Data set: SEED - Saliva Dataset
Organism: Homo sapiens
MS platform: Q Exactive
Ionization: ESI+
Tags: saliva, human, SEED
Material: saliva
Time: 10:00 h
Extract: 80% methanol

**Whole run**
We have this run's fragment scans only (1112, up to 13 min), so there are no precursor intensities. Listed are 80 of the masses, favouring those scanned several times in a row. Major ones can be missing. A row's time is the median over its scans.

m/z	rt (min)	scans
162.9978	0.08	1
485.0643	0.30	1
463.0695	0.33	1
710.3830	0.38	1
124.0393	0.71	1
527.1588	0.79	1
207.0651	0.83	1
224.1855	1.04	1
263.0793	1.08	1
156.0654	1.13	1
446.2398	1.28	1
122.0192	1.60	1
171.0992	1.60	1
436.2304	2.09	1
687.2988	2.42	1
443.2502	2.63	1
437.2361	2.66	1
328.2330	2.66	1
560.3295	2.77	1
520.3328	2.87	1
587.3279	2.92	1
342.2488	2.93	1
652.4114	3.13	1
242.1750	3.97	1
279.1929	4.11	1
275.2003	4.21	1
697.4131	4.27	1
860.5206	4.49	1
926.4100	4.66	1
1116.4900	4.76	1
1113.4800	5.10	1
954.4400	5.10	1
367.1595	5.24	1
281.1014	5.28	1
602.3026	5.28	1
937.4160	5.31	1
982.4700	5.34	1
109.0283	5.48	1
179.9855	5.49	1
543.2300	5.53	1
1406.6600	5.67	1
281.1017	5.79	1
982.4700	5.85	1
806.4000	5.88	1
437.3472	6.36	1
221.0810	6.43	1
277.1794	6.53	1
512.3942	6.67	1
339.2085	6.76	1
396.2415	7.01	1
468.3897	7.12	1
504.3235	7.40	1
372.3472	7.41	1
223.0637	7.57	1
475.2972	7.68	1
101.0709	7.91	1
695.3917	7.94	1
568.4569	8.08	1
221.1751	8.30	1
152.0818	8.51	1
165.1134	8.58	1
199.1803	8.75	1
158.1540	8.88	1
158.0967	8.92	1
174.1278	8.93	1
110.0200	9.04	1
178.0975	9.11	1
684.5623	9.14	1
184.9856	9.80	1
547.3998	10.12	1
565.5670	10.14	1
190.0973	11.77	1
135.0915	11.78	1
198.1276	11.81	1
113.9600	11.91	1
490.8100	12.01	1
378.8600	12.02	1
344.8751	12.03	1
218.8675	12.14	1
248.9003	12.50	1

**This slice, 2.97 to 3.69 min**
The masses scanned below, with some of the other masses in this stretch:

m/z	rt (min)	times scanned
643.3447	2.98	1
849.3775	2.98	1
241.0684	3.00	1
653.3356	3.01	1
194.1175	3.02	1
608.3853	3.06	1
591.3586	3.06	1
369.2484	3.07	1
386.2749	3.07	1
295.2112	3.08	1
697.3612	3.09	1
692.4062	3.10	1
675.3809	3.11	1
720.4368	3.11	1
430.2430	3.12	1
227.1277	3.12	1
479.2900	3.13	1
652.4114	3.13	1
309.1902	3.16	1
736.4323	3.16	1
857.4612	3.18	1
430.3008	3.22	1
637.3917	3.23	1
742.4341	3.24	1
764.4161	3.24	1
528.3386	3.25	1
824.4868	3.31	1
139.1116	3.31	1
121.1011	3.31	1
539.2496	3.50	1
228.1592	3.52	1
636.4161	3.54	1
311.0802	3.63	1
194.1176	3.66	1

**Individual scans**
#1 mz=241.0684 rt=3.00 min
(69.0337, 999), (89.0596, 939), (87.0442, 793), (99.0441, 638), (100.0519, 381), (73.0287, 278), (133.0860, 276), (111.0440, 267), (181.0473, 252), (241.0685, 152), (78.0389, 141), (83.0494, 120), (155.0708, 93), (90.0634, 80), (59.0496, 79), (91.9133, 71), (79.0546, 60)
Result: Tentatively triacetin, CC(=O)OCC(COC(C)=O)OC(C)=O or a related isomer (C9H14O6, [M+Na]+). A better scan would help confirm this. Estimated probability 0.63.
Structure candidates for C9H14O6 [M+Na]+, most likely first:
triacetin, CC(=O)OCC(COC(C)=O)OC(C)=O 0.41
dimethyl 3-acetyloxypentanedioate, COC(=O)CC(CC(=O)OC)OC(C)=O 0.04
other 0.55
Fragment ions:
59.0496 C3H7O+
69.0337 C4H5O+
73.0287 C3H5O2+
79.0546 C6H7+
83.0494 C5H7O+
87.0442 C4H7O2+
89.0596 C4H9O2+
99.0441 C5H7O2+
111.0440 C6H7O2+
133.0860 C6H13O3+
155.0708 C8H11O3+
181.0473 C7H10NaO4+
241.0685 precursor

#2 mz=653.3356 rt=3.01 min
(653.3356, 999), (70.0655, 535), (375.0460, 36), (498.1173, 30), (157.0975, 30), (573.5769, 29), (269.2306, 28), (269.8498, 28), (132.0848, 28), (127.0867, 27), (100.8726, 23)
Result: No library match. No confident formula. Fragments with one fitting formula: 157.0975 C7H13N2O2+, 70.0655 C4H8N+.

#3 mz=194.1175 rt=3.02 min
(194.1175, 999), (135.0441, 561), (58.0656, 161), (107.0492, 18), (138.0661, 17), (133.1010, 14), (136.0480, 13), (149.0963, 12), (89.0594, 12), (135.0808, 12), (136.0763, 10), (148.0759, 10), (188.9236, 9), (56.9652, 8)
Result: [M]+ of C11H16NO2; best candidate, uncertain: (4-carboxyphenyl)methyl-trimethylazanium, C[N+](C)(C)Cc1ccc(C(=O)O)cc1. Estimated probability 0.57.
Structure candidates for C11H16NO2 [M]+, most likely first:
(4-carboxyphenyl)methyl-trimethylazanium, C[N+](C)(C)Cc1ccc(C(=O)O)cc1 0.57
(3-carboxyphenyl)methyl-trimethylazanium, C[N+](C)(C)Cc1cccc(C(=O)O)c1 0.06
other 0.37
Fragment ions:
58.0656 C3H8N+
135.0441 C8H7O2+
194.1175 precursor

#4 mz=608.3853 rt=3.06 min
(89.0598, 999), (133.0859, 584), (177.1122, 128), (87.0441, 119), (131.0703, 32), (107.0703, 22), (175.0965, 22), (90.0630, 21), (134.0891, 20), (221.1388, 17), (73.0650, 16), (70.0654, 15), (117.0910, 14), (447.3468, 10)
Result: C26H54O14, [M+NH4]+: HO-PEG13-OH or an isomer (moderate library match). OCCOCCOCCOCCOCCOCCOCCOCCOCCOCCOCCOCCOCCO.
Fragment ions:
73.0650 C4H9O+
87.0441 C4H7O2+
89.0598 C4H9O2+
117.0910 C6H13O2+
133.0859 C6H13O3+
177.1122 C8H17O4+
221.1388 C10H21O5+

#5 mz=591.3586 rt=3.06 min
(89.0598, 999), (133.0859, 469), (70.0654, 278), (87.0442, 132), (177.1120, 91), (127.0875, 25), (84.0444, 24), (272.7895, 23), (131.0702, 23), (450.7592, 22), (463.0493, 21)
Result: Comes out with scan 4, and the two masses fit one molecule, C26H54O14, as [M+NH4]+ there and [M+H]+ here. From this scan alone: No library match. No confident formula. Fragments with one fitting formula: 133.0859 C6H13O3+, 89.0598 C4H9O2+, 87.0442 C4H7O2+, 70.0654 C4H8N+.

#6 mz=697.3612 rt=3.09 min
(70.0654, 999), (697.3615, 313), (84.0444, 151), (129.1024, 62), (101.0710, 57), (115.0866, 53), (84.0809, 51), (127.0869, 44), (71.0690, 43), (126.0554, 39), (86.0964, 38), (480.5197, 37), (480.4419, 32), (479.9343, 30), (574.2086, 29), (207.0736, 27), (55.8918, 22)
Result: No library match. No confident formula. Fragments with one fitting formula: 129.1024 C6H13N2O+, 115.0866 C5H11N2O+, 101.0710 C4H9N2O+, 84.0809 C5H10N+, 84.0444 C4H6NO+, 70.0654 C4H8N+.

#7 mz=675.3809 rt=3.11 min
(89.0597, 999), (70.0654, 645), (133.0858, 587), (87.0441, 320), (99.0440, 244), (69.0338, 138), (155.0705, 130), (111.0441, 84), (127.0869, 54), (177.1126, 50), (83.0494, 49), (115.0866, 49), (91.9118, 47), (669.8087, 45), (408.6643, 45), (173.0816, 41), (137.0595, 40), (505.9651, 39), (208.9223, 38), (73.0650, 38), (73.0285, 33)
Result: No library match. No confident formula. Fragments with one fitting formula: 155.0705 C8H11O3+, 133.0858 C6H13O3+, 127.0869 C6H11N2O+, 111.0441 C6H7O2+, 99.0440 C5H7O2+, 89.0597 C4H9O2+, 87.0441 C4H7O2+, 70.0654 C4H8N+, 69.0338 C4H5O+.

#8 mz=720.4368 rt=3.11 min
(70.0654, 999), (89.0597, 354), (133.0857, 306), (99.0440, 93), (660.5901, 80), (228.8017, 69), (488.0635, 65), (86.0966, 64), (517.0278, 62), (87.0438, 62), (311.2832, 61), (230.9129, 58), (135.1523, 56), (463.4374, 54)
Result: Best ion formula, uncertain: C32H66NO16+. Another ion of the same compound would help confirm this. Estimated probability 0.52.
Fragment ions:
70.0654 C4H8N+
86.0966 C5H12N+
87.0438 C4H7O2+
89.0597 C4H9O2+
99.0440 C5H7O2+
133.0857 C6H13O3+

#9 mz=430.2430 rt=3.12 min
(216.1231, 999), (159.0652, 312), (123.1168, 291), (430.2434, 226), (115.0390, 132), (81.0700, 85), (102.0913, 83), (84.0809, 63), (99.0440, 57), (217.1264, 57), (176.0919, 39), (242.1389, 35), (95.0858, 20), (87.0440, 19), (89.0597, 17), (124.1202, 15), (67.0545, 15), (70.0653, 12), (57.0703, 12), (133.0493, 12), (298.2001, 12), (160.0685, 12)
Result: [M+H]+ of C21H35NO8, probably COC(=O)CCC(=O)OCCN1C(C)(C)CC(OC(=O)CCC(=O)OC)CC1(C)C. Estimated probability 0.78. Class: Carboxylic acids and derivatives.
Structure candidates for C21H35NO8 [M+H]+, most likely first:
COC(=O)CCC(=O)OCCN1C(C)(C)CC(OC(=O)CCC(=O)OC)CC1(C)C 0.78
other 0.22
Fragment ions:
81.0700 C6H9+
84.0809 C5H10N+ tetrahydropyridinium (piperidine type)
99.0440 C5H7O2+
102.0913 C5H12NO+
115.0390 C5H7O3+ (piece *C(=O)CCC(=O)OC)
123.1168 C9H15+
159.0652 C7H11O4+ (piece *CCOC(=O)CCC(=O)OC)
216.1231 C10H18NO4+
430.2434 precursor

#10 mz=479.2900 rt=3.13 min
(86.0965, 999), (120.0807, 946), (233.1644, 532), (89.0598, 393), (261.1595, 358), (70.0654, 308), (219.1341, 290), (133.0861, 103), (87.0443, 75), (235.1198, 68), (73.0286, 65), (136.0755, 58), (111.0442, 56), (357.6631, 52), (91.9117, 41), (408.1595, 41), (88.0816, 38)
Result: Best ion formula, uncertain: C29H39N2O4+. A better scan would help confirm this. Estimated probability 0.70.
Fragment ions:
70.0654 C4H8N+
73.0286 C3H5O2+
86.0965 C5H12N+
87.0443 C4H7O2+
111.0442 C6H7O2+
120.0807 C8H10N+
136.0755 C8H10NO+
219.1341 C9H19N2O4+
233.1644 C14H21N2O+
261.1595 C15H21N2O2+

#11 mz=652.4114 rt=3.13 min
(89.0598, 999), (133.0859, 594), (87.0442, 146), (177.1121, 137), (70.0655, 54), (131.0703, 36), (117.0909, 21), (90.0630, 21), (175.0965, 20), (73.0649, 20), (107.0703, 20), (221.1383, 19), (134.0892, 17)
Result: Best ion formula, uncertain: C28H62NO15+. Estimated probability 0.90. Class: Organooxygen compounds.
Fragment ions:
87.0442 C4H7O2+
89.0598 C4H9O2+
133.0859 C6H13O3+
177.1121 C8H17O4+

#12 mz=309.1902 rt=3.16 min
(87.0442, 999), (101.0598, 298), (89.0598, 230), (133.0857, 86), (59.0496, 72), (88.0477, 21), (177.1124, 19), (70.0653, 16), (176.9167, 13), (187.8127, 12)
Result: Best ion formula, uncertain: C14H29O7+. Another ion of the same compound would help confirm this. Estimated probability 0.62.
Fragment ions:
59.0496 C3H7O+
87.0442 C4H7O2+
89.0598 C4H9O2+
101.0598 C5H9O2+
133.0857 C6H13O3+

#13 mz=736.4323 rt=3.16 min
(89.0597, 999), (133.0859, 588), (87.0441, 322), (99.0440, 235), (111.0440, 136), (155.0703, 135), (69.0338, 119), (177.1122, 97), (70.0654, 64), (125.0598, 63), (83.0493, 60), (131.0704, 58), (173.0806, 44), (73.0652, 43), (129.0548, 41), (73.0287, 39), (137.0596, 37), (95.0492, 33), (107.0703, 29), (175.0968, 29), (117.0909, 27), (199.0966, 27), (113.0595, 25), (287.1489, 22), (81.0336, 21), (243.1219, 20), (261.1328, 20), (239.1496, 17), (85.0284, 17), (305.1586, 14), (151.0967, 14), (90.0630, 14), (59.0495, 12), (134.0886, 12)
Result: Likely formula C32H62O17 ([M+NH4]+, ion C32H66NO17+). Estimated probability 0.88.
Structure candidates for C32H62O17 [M+NH4]+, most likely first:
OCCOCCOCCOCCOCCOCCOCCOC1COC2C(OCCOCCOCCOCCOCCOCCO)COC12 (in silico) 0.12
other 0.88
Fragment ions:
69.0338 C4H5O+
73.0652 C4H9O+
83.0493 C5H7O+
87.0441 C4H7O2+
89.0597 C4H9O2+
99.0440 C5H7O2+
111.0440 C6H7O2+
125.0598 C7H9O2+
129.0548 C6H9O3+
131.0704 C6H11O3+
133.0859 C6H13O3+
155.0703 C8H11O3+
173.0806 C8H13O4+
177.1122 C8H17O4+

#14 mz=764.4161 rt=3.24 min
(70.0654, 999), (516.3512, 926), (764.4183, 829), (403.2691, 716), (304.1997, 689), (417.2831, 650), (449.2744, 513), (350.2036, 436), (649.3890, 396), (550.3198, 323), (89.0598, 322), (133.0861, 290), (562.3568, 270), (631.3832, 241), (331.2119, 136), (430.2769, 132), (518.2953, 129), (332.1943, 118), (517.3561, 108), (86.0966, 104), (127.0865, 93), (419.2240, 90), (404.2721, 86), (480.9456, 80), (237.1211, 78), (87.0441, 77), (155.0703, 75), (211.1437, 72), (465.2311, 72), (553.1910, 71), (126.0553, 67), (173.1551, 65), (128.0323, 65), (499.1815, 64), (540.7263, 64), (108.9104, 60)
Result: Likely formula C34H59N7O11 ([M+Na]+, ion C34H59N7NaO11+). Estimated probability 0.78.
Fragment ions:
70.0654 C4H8N+
86.0966 C5H12N+
87.0441 C4H7O2+
89.0598 C4H9O2+
126.0553 C6H8NO2+
127.0865 C6H11N2O+
133.0861 C6H13O3+
155.0703 C8H11O3+
211.1437 C11H19N2O2+
237.1211 C10H18N2NaO3+
304.1997 C15H27N3NaO2+
631.3832 C32H51N6O7+
764.4183 precursor

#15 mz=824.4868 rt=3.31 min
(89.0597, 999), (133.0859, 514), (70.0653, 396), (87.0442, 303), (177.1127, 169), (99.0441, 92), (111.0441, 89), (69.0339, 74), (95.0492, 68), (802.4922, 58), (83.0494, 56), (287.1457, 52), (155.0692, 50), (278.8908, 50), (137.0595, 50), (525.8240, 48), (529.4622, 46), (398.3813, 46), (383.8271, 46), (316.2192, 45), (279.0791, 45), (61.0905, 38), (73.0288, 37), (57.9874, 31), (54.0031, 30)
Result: Best ion formula, uncertain: C36H74NO19+. Estimated probability 0.59.
Fragment ions:
69.0339 C4H5O+
83.0494 C5H7O+
87.0442 C4H7O2+
89.0597 C4H9O2+
95.0492 C6H7O+
99.0441 C5H7O2+
111.0441 C6H7O2+
133.0859 C6H13O3+
137.0595 C8H9O2+
177.1127 C8H17O4+
529.4622 C35H61O3+

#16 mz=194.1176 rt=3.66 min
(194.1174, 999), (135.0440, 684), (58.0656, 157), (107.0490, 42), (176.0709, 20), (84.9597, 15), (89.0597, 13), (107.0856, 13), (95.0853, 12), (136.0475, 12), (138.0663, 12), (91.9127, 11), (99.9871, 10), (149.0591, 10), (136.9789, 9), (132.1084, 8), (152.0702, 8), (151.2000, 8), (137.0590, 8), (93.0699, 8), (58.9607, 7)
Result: [M]+ of C11H16NO2; best candidate, uncertain: (4-carboxyphenyl)methyl-trimethylazanium, C[N+](C)(C)Cc1ccc(C(=O)O)cc1. Estimated probability 0.57.
Structure candidates for C11H16NO2 [M]+, most likely first:
(4-carboxyphenyl)methyl-trimethylazanium, C[N+](C)(C)Cc1ccc(C(=O)O)cc1 0.57
(3-carboxyphenyl)methyl-trimethylazanium, C[N+](C)(C)Cc1cccc(C(=O)O)c1 0.06
other 0.37
Fragment ions:
58.0656 C3H8N+
107.0490 C7H7O+
135.0440 C8H7O2+
194.1174 precursor

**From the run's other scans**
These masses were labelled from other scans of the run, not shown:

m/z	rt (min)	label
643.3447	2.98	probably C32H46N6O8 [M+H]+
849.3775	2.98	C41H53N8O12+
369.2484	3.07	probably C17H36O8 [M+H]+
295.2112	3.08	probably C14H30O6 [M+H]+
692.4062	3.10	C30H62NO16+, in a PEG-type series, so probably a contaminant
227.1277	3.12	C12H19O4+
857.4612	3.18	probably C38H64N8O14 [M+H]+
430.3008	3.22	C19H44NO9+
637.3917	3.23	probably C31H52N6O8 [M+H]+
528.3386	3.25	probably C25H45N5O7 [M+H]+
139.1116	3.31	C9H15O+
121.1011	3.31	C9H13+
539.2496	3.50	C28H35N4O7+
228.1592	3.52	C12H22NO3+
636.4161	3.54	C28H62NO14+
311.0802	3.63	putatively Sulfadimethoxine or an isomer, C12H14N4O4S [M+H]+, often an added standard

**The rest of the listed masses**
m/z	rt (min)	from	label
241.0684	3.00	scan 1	tentatively triacetin or an isomer, C9H14O6 [M+Na]+
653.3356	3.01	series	probably an ethoxylated polymer, in a series with steps of C2H4O
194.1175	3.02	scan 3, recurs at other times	tentatively (4-carboxyphenyl)methyl-trimethylazanium, C11H16NO2 [M]+, usually a lab contaminant (perhaps background, or a peak's tail)
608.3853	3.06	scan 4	tentatively HO-PEG13-OH or an isomer, C26H54O14 [M+NH4]+, usually a lab contaminant
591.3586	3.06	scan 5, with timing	probably [M+H]+ of the molecule that gives 608.3853 (tentatively HO-PEG13-OH or an isomer), usually a lab contaminant
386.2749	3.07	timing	probably [M+NH4]+ of the molecule that gives 369.2484 (C17H36O8)
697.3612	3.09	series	probably an ethoxylated polymer, in a series with steps of C2H4O
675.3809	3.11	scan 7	unknown
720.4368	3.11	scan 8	tentatively C32H66NO16+
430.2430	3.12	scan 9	likely COC(=O)CCC(=O)OCCN1C(C)(C)CC(OC(=O)CCC(=O)OC)CC1(C)C, C21H35NO8 [M+H]+, usually a lab contaminant
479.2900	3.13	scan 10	tentatively C29H39N2O4+
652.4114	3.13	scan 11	tentatively C28H62NO15+, in a PEG-type series, so probably a contaminant
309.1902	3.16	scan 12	tentatively C14H29O7+
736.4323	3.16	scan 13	probably C32H62O17 [M+NH4]+, in a PEG-type series, so probably a contaminant
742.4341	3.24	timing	probably [M+H]+ of the molecule that gives 764.4161 (C34H59N7O11)
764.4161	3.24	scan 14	probably C34H59N7O11 [M+Na]+
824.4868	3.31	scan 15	tentatively C36H74NO19+
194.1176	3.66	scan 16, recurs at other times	tentatively (4-carboxyphenyl)methyl-trimethylazanium, C11H16NO2 [M]+, usually a lab contaminant (perhaps background, or a peak's tail)

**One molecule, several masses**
- At 3.06 min, 2 masses probably come from one molecule, tentatively HO-PEG13-OH or an isomer (C26H54O14), usually a lab contaminant: 608.3853 [M+NH4]+ and 591.3586 [M+H]+.
- At 3.07 min, 2 masses probably come from one molecule, C17H36O8: 369.2484 [M+H]+ and 386.2749 [M+NH4]+.
- At 3.24 min, 2 masses probably come from one molecule, C34H59N7O11: 764.4161 [M+Na]+ and 742.4341 [M+H]+.